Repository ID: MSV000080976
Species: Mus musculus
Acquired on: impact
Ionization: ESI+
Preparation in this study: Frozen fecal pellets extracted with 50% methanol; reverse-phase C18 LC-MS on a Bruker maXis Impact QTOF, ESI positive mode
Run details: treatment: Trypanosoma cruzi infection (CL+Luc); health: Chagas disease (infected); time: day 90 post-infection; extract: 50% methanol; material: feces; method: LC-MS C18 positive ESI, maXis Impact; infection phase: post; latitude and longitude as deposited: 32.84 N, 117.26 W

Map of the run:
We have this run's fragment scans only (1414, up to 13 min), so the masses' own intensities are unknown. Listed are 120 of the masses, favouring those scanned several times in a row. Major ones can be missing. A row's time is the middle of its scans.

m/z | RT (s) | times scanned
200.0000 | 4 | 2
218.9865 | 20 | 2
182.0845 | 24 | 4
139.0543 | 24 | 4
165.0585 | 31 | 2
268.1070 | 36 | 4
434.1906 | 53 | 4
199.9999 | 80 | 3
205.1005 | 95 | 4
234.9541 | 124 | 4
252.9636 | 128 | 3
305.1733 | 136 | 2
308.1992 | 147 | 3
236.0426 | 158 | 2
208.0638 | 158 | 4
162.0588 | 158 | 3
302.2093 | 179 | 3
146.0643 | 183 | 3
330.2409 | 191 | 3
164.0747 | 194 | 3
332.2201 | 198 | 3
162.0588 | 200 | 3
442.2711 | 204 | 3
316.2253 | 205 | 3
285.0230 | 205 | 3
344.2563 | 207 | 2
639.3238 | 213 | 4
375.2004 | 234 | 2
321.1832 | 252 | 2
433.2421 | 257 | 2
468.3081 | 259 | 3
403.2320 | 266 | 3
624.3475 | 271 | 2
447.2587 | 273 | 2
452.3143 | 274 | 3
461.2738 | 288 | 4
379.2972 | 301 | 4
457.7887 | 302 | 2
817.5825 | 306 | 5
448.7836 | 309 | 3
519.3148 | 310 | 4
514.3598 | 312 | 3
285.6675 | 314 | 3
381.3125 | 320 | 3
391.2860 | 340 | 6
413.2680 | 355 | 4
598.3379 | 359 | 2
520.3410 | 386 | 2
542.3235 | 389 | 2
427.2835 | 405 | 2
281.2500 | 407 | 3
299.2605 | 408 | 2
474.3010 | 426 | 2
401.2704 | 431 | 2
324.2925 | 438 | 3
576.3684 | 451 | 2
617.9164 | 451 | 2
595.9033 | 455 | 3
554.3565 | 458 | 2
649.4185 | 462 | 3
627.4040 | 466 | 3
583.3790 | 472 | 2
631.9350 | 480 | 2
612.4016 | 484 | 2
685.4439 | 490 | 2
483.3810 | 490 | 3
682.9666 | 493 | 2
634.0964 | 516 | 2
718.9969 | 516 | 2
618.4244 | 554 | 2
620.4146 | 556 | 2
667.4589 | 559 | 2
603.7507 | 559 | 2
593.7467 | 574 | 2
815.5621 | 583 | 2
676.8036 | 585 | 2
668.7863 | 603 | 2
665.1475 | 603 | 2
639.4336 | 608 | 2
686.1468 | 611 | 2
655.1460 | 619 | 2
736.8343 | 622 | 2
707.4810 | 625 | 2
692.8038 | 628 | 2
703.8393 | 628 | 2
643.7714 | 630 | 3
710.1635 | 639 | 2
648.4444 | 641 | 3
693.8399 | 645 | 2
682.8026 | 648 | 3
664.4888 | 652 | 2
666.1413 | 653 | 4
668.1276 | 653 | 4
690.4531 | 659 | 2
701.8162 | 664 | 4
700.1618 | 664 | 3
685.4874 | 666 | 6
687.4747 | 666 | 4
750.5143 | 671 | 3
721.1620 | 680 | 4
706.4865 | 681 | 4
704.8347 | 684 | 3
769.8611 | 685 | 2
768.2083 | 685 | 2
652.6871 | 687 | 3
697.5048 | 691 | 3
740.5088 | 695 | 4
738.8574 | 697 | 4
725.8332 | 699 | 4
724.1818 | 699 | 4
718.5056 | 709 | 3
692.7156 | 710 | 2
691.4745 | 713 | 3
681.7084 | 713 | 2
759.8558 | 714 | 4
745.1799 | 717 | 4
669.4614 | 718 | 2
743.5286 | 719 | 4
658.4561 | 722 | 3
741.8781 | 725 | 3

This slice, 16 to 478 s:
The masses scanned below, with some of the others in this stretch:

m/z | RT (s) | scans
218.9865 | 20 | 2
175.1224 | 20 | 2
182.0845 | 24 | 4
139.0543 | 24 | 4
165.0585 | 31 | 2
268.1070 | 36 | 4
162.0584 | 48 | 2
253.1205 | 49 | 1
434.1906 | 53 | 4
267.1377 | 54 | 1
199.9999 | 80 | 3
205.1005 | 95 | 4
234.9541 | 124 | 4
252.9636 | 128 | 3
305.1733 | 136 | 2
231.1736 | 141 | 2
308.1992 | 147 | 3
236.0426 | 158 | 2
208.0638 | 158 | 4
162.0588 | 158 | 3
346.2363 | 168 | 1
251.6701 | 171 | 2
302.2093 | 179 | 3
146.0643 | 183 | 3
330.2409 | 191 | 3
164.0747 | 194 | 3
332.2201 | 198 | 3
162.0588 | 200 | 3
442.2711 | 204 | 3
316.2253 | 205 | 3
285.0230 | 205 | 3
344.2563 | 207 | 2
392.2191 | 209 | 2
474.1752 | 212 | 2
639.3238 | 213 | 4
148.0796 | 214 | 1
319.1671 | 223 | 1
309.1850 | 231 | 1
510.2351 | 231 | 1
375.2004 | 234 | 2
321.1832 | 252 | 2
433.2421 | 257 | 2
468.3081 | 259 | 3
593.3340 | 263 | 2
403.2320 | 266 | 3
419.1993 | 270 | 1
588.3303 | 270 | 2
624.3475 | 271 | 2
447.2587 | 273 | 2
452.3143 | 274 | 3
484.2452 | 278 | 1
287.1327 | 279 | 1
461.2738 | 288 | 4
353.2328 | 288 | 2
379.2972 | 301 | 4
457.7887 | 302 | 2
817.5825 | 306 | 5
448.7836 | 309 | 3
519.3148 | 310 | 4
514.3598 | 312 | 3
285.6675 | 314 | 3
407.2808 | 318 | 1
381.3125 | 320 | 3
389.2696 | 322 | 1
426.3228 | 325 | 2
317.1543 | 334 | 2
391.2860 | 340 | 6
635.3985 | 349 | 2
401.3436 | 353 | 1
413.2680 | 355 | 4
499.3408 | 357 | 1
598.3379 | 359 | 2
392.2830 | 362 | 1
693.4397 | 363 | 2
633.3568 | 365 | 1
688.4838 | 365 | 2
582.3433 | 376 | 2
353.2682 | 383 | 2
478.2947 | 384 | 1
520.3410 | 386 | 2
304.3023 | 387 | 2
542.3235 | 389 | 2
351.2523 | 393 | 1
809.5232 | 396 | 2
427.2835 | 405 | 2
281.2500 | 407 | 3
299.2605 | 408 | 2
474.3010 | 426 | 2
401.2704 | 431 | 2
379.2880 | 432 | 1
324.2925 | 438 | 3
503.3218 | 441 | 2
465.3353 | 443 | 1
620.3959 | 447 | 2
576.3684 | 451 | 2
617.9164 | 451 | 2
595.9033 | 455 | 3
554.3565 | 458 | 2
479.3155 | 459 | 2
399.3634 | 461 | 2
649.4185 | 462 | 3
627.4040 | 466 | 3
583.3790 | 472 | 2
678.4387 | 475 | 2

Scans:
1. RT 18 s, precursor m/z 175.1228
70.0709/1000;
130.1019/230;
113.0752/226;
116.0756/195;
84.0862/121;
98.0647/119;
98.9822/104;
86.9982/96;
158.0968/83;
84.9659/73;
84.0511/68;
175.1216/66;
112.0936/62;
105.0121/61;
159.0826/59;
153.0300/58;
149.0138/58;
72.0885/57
Losses from the precursor: CH3NO to 130.1019. Formula: undetermined. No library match.

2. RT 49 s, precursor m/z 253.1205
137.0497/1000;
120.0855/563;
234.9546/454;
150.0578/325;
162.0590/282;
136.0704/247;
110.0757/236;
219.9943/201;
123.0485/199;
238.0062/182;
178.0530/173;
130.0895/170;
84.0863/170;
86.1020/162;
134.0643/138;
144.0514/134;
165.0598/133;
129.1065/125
Ion formula probably C12H17N2O4+. The call may need more than this one scan. Some main peaks are unassigned, so the spectrum may be mixed.

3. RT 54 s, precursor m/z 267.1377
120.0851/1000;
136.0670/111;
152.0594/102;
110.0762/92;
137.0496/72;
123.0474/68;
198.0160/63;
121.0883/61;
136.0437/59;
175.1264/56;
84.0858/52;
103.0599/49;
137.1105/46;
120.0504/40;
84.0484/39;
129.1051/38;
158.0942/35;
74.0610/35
Ion formula probably C18H19O2+. The call may need more than this one scan. Some main peaks are unassigned, so the spectrum may be mixed.

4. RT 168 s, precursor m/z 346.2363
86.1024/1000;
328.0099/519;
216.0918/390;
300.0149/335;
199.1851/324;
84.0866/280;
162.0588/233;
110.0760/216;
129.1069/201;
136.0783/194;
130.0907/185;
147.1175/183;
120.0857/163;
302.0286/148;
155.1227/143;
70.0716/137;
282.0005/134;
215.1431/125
Ion formula probably C16H32N3O5+. This scan alone may not settle the call. Some main peaks are unassigned, so the spectrum may be mixed.

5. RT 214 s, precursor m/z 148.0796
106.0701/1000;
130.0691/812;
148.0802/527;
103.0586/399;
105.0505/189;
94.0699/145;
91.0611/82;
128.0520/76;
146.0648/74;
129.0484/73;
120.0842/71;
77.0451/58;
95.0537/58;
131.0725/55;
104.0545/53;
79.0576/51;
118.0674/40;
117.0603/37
C6H14NOS+; most likely C6H13NOS as [M+H]+. No structure assigned. This scan alone may not settle the call.
Assigned peaks: m/z 148.0802 C6H14NOS+ precursor | m/z 130.0691 C6H12NS+ (H2O lost) | m/z 120.0842 C5H14NS+ (CO lost) | m/z 106.0701 C4H12NS+ (C2H2O lost) | m/z 104.0545 C4H10NS+ (C2H4O lost) | m/z 103.0586 C5H11S+ (CH3NO lost)

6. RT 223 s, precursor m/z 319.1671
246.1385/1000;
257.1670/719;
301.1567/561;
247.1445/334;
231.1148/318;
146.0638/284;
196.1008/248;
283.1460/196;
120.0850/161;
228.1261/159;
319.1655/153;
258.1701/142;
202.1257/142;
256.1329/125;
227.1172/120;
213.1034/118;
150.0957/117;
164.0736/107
Ion formula probably C17H23N2O4+.
Assigned peaks: m/z 319.1655 C17H23N2O4+ precursor | m/z 301.1567 C17H21N2O3+ (H2O lost) | m/z 283.1460 C17H19N2O2+ (2 H2O lost) | m/z 257.1670 C16H21N2O+ (CH2O3 lost) | m/z 246.1385 C14H18N2O2+• | m/z 231.1148 C13H15N2O2+ (C4H8O2 lost) | m/z 228.1261 C14H16N2O+• | m/z 227.1172 C11H17NO4+• | m/z 213.1034 C13H13N2O+ | m/z 196.1008 C13H12N2+•

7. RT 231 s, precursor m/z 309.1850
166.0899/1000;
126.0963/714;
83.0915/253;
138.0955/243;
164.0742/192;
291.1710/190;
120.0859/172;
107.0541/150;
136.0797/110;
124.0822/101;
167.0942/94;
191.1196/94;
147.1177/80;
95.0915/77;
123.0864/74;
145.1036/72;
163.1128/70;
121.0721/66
Formula: undetermined. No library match.

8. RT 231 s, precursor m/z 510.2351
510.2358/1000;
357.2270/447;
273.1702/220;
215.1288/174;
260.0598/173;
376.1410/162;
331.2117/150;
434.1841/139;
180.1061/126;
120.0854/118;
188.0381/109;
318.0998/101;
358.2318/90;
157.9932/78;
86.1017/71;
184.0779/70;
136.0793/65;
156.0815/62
Formula: undetermined. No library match.

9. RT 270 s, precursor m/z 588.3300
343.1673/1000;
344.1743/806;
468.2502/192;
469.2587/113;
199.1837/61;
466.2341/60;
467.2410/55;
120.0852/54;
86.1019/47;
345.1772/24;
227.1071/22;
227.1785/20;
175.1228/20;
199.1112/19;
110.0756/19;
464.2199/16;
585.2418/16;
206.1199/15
Formula candidates: C29H51NO9P+ 0.25; C31H46N3O8+ 0.10. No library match.

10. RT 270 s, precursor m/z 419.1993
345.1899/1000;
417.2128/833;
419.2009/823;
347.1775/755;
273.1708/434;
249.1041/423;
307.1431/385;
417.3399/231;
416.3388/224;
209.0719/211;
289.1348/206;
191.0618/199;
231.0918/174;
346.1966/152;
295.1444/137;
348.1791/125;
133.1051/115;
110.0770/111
Formula: undetermined. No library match.

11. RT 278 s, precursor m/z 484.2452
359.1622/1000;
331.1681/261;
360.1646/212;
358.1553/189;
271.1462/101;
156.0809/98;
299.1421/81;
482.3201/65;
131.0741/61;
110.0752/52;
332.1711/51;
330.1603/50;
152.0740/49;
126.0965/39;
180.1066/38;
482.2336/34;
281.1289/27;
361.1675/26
Composition C26H34N3O6+; not identified further. Likely class: Tetrapyrroles and derivatives. This scan alone may not settle the call.
Assigned peaks: m/z 359.1622 C19H23N2O5+ | m/z 358.1553 C19H22N2O5+• | m/z 331.1681 C18H23N2O4+ | m/z 299.1421 C17H19N2O3+ | m/z 271.1462 C16H19N2O2+ | m/z 156.0809 C11H10N+

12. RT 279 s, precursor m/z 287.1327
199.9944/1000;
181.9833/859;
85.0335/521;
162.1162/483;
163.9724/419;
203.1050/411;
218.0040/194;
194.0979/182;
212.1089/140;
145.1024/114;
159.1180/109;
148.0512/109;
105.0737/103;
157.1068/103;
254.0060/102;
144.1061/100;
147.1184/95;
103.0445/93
Formula: undetermined. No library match.

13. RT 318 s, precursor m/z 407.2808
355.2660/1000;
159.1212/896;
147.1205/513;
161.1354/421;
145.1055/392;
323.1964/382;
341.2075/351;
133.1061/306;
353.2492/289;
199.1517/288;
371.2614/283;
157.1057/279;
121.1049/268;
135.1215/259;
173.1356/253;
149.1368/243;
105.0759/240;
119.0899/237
Composition C24H39O5+; not identified further. This scan alone may not settle the call. Some main peaks are unassigned, so the spectrum may be mixed.

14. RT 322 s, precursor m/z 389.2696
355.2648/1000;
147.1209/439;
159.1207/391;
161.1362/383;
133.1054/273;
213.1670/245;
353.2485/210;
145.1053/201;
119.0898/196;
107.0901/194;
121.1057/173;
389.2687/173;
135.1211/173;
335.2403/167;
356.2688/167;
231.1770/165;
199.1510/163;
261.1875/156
Composition C24H37O4+; not identified further. This scan alone may not settle the call. Some main peaks are unassigned, so the spectrum may be mixed.

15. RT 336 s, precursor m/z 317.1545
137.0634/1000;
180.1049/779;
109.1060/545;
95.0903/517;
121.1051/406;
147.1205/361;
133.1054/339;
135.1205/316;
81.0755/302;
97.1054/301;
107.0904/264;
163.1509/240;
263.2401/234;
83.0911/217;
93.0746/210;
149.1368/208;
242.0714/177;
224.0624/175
Formula: undetermined. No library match.

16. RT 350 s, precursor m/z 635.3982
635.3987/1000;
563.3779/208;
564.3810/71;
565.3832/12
C30H60NaO12+; most likely C30H60O12 as [M+Na]+. No structure assigned. Another ion of the same compound would help confirm this.
Assigned peaks: m/z 635.3987 C30H60NaO12+ precursor | m/z 563.3779 C27H56NaO10+ (C3H4O2 lost)

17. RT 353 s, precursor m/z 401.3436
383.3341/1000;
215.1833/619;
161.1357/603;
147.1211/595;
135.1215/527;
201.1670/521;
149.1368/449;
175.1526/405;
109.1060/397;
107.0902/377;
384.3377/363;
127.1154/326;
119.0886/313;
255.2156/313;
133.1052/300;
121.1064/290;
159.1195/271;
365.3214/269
Composition C27H45O2+; not identified further. This scan alone may not settle the call. Some main peaks are unassigned, so the spectrum may be mixed.

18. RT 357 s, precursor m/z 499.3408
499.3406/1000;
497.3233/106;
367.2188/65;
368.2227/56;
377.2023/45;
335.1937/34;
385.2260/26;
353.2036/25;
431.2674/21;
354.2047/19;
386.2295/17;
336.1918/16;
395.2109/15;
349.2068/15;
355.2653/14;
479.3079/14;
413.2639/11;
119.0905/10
Ion formula probably C29H48NaO5+. This scan alone may not settle the call.

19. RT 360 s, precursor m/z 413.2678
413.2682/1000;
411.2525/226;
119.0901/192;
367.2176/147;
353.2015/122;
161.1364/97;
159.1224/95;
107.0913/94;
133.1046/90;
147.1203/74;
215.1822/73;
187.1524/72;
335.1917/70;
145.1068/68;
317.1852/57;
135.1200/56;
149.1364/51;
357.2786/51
C24H38NaO4+; most likely C24H38O4 as [M+Na]+. No structure assigned.

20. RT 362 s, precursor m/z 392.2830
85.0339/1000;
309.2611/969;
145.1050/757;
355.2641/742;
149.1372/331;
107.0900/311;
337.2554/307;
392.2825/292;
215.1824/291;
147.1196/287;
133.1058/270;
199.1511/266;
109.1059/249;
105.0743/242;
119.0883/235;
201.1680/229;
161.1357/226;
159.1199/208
Ion formula probably C23H38NO4+. This scan alone may not settle the call. Some main peaks are unassigned, so the spectrum may be mixed.

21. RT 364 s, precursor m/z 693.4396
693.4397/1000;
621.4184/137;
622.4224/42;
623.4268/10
Ion formula probably C33H66NaO13+. Another ion of the same compound would help confirm this.

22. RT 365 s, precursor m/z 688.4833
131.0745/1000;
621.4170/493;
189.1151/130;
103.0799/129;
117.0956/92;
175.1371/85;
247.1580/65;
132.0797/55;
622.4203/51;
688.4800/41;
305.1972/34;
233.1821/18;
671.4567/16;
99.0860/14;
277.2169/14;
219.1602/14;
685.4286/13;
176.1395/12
Ion formula probably C33H70NO13+. This scan alone may not settle the call.
Assigned peaks: m/z 189.1151 C12H15NO+•

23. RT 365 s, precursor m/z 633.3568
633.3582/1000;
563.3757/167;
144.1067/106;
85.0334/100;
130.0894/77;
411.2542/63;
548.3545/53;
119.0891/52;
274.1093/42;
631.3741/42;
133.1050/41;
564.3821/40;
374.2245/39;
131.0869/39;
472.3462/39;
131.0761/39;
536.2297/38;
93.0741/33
Formula: undetermined. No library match.

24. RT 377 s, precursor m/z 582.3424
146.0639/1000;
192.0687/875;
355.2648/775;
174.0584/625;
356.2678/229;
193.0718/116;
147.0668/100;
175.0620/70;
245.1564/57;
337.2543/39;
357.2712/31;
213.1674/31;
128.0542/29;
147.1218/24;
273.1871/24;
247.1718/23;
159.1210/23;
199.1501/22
Composition C34H48NO7+; not identified further. This scan alone may not settle the call. Some main peaks are unassigned, so the spectrum may be mixed.

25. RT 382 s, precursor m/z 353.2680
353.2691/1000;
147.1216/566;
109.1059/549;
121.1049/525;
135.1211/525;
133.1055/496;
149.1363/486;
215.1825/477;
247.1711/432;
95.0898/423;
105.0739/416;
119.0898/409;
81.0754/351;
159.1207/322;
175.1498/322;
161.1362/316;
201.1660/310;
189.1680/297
Ion formula probably C21H37O4+. Some main peaks are unassigned, so the spectrum may be mixed.

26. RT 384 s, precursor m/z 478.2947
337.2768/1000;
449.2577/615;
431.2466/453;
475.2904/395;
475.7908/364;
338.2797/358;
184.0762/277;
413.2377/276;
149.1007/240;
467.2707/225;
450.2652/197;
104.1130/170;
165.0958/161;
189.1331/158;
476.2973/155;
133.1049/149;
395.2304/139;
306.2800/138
Ion formula probably C23H45NO7P+.

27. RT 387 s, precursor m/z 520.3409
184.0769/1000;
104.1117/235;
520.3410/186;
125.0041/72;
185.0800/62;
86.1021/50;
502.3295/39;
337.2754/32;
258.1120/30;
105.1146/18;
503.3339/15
C26H51NO7P+; most likely C26H50NO7P as [M+H]+. No structure assigned. Likely class: Glycerophospholipids.
Assigned peaks: m/z 520.3410 C26H51NO7P+ precursor | m/z 184.0769 C12H10NO+

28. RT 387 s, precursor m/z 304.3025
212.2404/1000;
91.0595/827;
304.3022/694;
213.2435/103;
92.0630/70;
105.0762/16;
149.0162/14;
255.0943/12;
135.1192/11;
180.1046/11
Composition C21H38N+; not identified further. This scan alone may not settle the call. Some main peaks are unassigned, so the spectrum may be mixed.

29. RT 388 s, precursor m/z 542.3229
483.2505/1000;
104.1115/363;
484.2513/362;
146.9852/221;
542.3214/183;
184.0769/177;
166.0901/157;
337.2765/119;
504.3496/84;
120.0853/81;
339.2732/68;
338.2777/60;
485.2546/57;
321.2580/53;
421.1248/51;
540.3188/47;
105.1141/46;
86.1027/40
Comes out with scan 27, and the two masses fit one molecule, C26H50NO7P, as [M+H]+ there and [M+Na]+ here. Tentatively the lipid LPC 18:2 (C26H50NO7P, [M+Na]+). This scan alone may not settle the call.
Assigned peaks: m/z 483.2505 C23H41NaO7P+ (C3H9N lost) | m/z 337.2765 C21H37O3+ | m/z 184.0769 C12H10NO+ | m/z 146.9852 C4H4O4P+

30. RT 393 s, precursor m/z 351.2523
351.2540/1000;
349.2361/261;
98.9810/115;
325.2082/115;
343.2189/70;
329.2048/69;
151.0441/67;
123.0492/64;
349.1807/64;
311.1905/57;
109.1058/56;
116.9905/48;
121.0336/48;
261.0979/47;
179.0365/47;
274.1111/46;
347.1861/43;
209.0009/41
Composition C19H36NaO4+; not identified further. Another ion of the same compound would help confirm this.

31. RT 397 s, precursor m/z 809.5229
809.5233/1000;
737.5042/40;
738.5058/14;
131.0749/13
Ion formula probably C39H78NaO15+. Another ion of the same compound would help confirm this.
Assigned peaks: m/z 809.5233 C39H78NaO15+ precursor | m/z 737.5042 C36H74NaO13+ (C3H4O2 lost)

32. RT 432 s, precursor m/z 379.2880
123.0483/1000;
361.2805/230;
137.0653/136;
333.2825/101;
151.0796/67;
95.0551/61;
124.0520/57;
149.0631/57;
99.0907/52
C23H39O4+; most likely C23H38O4 as [M+H]+. No structure assigned. Some main peaks are unassigned, so the spectrum may be mixed.

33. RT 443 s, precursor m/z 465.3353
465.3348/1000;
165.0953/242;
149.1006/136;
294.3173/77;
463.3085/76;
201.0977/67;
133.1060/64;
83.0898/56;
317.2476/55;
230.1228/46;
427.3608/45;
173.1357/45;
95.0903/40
Composition C29H46NaO3+; not identified further. Another ion of the same compound would help confirm this.

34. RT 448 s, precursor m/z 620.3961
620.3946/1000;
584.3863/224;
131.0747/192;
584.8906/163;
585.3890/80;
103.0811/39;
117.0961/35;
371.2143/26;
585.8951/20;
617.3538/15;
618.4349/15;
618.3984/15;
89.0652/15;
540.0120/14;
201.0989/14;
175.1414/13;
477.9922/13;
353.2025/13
Ion formula probably C38H54NO6+. The call may need more than this one scan.

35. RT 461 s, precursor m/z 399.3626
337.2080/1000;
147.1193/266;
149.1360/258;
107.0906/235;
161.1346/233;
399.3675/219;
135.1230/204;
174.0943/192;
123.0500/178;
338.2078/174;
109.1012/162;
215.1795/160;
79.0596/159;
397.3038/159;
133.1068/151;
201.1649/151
Ion formula probably C28H47O+.

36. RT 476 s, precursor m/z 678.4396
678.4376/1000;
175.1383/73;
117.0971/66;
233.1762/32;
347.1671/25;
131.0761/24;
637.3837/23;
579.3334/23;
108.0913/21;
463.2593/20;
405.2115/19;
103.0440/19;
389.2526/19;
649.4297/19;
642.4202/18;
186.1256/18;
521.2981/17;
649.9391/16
Losses from the precursor: 2 H2O to 642.4202. Formula: undetermined. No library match.

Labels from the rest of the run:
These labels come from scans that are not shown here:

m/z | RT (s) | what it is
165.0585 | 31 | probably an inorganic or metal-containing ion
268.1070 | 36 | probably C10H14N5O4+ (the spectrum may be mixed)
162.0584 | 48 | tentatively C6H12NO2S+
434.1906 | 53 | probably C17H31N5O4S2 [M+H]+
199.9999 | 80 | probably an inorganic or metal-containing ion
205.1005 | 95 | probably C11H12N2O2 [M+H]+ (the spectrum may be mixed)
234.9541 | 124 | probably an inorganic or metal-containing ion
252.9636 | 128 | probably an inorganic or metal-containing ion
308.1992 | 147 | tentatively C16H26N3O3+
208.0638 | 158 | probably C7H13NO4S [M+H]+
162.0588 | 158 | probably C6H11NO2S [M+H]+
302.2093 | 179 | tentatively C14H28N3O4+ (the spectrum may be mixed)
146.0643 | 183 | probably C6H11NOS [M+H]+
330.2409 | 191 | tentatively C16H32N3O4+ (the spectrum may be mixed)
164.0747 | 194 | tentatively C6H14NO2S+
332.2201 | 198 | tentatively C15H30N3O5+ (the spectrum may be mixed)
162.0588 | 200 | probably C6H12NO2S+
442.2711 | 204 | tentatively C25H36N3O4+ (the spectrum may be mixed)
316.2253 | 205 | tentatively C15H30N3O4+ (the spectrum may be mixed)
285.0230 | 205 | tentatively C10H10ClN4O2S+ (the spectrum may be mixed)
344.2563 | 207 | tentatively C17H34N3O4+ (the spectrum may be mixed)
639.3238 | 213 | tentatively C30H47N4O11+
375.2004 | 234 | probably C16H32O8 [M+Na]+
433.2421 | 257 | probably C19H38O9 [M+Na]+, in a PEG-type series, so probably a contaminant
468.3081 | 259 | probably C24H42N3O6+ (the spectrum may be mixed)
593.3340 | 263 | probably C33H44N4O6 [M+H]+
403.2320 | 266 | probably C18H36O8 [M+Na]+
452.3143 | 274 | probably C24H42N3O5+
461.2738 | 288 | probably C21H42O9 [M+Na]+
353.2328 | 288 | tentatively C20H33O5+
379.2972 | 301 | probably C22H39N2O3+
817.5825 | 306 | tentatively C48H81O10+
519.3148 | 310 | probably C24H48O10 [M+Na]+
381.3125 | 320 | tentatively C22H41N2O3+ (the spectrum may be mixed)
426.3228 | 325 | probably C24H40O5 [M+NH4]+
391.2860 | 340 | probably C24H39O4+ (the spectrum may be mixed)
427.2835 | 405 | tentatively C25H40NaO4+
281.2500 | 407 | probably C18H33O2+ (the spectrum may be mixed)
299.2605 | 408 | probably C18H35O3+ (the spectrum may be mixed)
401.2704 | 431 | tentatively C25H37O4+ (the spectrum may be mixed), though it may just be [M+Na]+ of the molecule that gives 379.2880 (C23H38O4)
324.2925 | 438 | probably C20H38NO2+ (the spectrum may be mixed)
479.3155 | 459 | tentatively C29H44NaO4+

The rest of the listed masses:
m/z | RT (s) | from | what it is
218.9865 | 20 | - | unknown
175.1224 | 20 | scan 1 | unknown
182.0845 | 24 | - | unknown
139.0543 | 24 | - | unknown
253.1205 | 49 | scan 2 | tentatively C12H17N2O4+ (the spectrum may be mixed)
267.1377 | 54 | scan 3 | tentatively C18H19O2+ (the spectrum may be mixed)
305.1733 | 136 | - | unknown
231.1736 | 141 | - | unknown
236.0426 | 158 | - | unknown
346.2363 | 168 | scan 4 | tentatively C16H32N3O5+ (the spectrum may be mixed)
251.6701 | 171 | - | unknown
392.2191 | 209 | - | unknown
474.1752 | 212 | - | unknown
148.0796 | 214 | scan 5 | probably C6H13NOS [M+H]+
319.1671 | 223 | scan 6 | tentatively C17H23N2O4+
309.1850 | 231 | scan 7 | unknown
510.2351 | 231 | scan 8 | unknown
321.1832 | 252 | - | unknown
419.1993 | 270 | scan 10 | unknown
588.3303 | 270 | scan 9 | unknown
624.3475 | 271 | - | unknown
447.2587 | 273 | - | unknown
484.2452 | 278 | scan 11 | probably C26H34N3O6+
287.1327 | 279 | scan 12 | unknown
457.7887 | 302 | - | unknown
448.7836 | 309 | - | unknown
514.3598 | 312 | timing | probably [M+NH4]+ of the molecule that gives 519.3148 (C24H48O10)
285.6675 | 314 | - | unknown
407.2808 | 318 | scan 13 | probably C24H39O5+ (the spectrum may be mixed)
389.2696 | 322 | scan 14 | probably C24H37O4+ (the spectrum may be mixed)
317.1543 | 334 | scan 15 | unknown
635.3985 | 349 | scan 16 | probably C30H60O12 [M+Na]+
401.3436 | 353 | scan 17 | probably C27H45O2+ (the spectrum may be mixed)
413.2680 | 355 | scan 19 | probably C24H38O4 [M+Na]+
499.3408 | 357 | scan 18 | tentatively C29H48NaO5+
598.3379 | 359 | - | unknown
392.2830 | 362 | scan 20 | tentatively C23H38NO4+ (the spectrum may be mixed)
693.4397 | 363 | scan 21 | tentatively C33H66NaO13+
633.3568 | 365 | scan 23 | unknown
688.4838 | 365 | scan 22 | tentatively C33H70NO13+
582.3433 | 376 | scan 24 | probably C34H48NO7+ (the spectrum may be mixed)
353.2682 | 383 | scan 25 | tentatively C21H37O4+ (the spectrum may be mixed)
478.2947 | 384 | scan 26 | tentatively C23H45NO7P+
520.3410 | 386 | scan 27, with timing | probably [M+H]+ of the molecule that gives 542.3235 (tentatively LPC 18:2)
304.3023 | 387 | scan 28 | probably C21H38N+ (the spectrum may be mixed)
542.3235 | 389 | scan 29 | tentatively LPC 18:2, C26H50NO7P [M+Na]+
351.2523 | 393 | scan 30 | probably C19H36NaO4+
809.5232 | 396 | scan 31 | tentatively C39H78NaO15+
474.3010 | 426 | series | likely an ethoxylated polymer, in a series with steps of C2H4O
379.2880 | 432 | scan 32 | probably C23H38O4 [M+H]+ (the spectrum may be mixed)
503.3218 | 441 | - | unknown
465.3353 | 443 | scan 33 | probably C29H46NaO3+
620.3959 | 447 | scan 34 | tentatively C38H54NO6+, in a PEG-type series, so probably a contaminant
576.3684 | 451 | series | likely an ethoxylated polymer, in a series with steps of C2H4O
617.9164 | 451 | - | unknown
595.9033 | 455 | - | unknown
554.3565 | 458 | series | likely an ethoxylated polymer, in a series with steps of C2H4O
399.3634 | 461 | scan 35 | tentatively C28H47O+
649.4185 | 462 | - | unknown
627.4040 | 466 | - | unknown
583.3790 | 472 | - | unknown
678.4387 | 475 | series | likely an ethoxylated polymer, in a series with steps of C2H4O

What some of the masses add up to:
- At 310 s, 2 masses probably come from one molecule, C24H48O10: 519.3148 [M+Na]+ and 514.3598 [M+NH4]+.
- At 389 s, 2 masses probably come from one molecule, tentatively LPC 18:2 (C26H50NO7P): 542.3235 [M+Na]+ and 520.3410 [M+H]+.